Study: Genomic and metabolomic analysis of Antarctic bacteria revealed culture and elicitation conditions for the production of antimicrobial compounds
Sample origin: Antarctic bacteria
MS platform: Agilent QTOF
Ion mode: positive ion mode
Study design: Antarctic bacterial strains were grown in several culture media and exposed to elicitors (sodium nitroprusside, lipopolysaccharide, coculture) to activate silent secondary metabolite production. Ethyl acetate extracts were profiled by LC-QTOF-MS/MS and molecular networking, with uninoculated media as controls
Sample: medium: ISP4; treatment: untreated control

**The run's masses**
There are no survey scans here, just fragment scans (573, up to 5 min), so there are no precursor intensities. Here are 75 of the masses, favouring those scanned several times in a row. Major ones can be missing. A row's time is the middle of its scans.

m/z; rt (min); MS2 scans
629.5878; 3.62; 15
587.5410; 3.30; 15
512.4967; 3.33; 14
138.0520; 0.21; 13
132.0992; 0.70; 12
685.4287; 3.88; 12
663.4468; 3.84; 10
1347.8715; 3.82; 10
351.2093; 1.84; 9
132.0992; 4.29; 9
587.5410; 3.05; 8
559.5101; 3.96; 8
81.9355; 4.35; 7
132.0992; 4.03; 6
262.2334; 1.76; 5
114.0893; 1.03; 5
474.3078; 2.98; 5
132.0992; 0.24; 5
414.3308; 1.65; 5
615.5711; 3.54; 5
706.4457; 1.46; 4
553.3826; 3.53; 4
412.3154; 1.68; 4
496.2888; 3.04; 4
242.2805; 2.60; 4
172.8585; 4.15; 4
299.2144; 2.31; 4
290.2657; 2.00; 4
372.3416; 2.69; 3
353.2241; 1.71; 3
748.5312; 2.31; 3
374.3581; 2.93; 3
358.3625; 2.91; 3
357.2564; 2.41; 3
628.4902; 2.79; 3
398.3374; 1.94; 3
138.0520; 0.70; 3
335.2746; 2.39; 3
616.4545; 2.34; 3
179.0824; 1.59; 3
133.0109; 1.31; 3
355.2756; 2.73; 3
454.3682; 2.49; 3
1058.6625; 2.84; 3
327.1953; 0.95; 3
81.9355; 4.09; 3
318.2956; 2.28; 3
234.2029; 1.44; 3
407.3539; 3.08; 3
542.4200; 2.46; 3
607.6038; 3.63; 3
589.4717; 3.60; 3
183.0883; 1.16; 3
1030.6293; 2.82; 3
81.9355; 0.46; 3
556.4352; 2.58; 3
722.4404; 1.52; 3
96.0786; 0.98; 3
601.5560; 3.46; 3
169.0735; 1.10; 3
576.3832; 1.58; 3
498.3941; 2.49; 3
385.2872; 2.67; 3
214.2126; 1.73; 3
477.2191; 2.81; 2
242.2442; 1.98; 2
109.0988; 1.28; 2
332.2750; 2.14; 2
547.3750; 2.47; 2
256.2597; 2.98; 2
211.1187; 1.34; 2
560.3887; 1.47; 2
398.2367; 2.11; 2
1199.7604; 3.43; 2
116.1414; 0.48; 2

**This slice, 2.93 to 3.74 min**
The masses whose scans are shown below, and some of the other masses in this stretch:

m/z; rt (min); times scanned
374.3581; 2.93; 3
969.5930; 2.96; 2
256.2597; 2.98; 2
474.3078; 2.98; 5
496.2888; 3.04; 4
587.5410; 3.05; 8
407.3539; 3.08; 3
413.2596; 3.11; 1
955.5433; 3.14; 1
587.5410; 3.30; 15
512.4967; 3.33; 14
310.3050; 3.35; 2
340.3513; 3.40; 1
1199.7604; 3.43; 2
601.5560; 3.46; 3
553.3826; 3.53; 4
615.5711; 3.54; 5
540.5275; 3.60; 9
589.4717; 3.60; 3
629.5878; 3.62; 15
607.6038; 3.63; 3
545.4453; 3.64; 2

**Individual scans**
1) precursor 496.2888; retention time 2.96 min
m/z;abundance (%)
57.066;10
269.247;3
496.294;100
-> Tentative composition C28H44NNaO3P+. This ion alone may not settle the call.

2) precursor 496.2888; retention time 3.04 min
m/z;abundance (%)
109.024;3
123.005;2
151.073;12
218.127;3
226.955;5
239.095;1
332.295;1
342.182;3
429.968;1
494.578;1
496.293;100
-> Tentative composition C28H44NNaO3P+. This ion alone may not settle the call.

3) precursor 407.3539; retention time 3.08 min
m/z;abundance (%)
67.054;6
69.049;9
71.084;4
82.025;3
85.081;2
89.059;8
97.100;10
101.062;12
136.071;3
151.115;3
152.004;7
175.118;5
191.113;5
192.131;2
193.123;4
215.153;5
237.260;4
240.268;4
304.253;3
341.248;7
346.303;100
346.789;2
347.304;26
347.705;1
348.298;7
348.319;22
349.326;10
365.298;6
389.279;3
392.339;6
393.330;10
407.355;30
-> Low-mass fragments fit 97.100 C7H13+, 89.059 C4H9O2+.

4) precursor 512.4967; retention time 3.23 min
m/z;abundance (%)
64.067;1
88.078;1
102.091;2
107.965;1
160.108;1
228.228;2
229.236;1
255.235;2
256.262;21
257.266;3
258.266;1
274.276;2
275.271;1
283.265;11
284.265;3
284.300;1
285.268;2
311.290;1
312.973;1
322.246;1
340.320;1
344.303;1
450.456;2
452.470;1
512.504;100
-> Tentative composition C32H66NO3+. This scan alone may not settle the call.
Annotated peaks:
- 102.091 C5H12NO+
- 256.262 C16H34NO+
- 274.276 C16H36NO2+
- 512.504 C32H66NO3+ precursor

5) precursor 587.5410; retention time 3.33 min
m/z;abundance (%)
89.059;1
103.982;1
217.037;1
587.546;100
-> Ion formula C36H72N2NaO2+; adduct and structure open. This ion alone may not settle the call.

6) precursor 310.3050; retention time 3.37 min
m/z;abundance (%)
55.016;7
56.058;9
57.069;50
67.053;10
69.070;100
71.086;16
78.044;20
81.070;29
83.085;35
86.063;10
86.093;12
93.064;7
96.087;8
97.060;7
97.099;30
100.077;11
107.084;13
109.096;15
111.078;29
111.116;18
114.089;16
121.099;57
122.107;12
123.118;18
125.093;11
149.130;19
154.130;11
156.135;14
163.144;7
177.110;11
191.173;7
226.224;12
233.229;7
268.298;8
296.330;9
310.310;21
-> Low-mass fragments fit 83.085 C6H11+, 81.070 C6H9+, 71.086 C5H11+, 69.070 C5H9+, 57.069 C4H9+.

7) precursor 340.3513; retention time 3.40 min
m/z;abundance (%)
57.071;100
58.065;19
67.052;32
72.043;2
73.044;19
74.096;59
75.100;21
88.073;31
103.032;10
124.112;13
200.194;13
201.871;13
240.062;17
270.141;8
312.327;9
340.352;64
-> Low-mass fragments fit 124.112 C8H14N+, 74.096 C4H12N+, 58.065 C3H8N+, 57.071 C4H9+.

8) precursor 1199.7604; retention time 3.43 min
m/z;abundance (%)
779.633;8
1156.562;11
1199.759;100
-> Tentative composition C73H108NaO12+. This scan alone may not settle the call.

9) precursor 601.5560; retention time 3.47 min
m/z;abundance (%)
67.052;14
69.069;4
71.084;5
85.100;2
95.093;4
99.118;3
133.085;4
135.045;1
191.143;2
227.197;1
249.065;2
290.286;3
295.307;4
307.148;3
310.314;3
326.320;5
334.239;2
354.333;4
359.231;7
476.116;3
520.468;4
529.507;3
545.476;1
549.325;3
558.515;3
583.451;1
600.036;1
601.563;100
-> Tentative composition C37H74N2NaO2+. This ion alone may not settle the call.

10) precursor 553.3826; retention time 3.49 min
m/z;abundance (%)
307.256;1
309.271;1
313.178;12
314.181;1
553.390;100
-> Tentatively vitamin e succinate, Cc1c(C)c2c(c(C)c1OC(=O)CCC(=O)O)CCC(C)(CCCC(C)CCCC(C)CCCC(C)C)O2 or a related isomer (C33H54O5, [M+Na]+).

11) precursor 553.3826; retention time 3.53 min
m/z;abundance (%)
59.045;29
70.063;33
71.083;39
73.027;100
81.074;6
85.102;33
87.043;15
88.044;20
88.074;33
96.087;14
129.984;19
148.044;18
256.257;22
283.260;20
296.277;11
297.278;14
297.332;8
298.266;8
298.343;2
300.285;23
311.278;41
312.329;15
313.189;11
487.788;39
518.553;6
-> Tentative composition C33H54NaO5+. This scan alone may not settle the call.

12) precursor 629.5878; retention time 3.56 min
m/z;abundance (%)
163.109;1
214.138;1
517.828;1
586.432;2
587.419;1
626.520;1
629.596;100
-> Tentative composition C39H78N2NaO2+. This ion alone may not settle the call.

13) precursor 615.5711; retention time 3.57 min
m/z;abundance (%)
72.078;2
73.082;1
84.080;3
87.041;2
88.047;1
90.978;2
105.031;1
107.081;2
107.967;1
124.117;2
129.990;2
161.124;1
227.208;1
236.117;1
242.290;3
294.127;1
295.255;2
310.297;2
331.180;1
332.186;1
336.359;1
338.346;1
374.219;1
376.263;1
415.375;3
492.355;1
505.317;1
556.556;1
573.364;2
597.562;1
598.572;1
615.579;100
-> Losses from the precursor: H2O to 597.562. Low-mass fragments fit 84.080 C5H10N+.

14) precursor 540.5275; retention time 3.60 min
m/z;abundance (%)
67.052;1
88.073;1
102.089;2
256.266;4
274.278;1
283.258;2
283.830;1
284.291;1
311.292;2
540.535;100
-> Ion formula C34H70NO3+; adduct and structure open. This scan alone may not settle the call.

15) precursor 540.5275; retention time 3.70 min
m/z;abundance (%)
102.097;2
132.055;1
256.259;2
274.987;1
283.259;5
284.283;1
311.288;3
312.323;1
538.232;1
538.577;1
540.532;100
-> Tentative composition C34H70NO3+. This scan alone may not settle the call.

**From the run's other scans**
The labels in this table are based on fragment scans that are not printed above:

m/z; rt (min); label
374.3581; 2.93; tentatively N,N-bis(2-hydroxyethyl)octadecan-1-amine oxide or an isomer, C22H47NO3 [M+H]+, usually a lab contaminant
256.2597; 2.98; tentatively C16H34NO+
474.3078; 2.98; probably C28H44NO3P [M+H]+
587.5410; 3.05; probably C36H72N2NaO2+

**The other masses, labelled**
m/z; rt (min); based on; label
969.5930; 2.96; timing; probably [2M+Na]+ of the molecule that gives 474.3078 (C28H44NO3P)
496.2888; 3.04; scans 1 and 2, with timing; probably [M+Na]+ of the molecule that gives 474.3078 (C28H44NO3P)
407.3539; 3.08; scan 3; not assigned
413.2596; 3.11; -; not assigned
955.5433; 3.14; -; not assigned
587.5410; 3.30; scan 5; probably C36H72N2NaO2+
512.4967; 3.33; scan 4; tentatively C32H66NO3+
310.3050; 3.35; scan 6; not assigned
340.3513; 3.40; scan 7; not assigned
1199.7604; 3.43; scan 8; tentatively C73H108NaO12+
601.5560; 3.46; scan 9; tentatively C37H74N2NaO2+
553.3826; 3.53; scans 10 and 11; tentatively vitamin e succinate or an isomer, C33H54O5 [M+Na]+
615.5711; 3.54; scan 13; not assigned
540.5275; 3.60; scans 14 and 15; probably C34H70NO3+
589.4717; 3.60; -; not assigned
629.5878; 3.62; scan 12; tentatively C39H78N2NaO2+
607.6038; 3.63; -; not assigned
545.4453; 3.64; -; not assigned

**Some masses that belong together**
- At 2.98 min, 3 masses probably come from one molecule, C28H44NO3P: 474.3078 [M+H]+, 496.2888 [M+Na]+ and 969.5930 [2M+Na]+.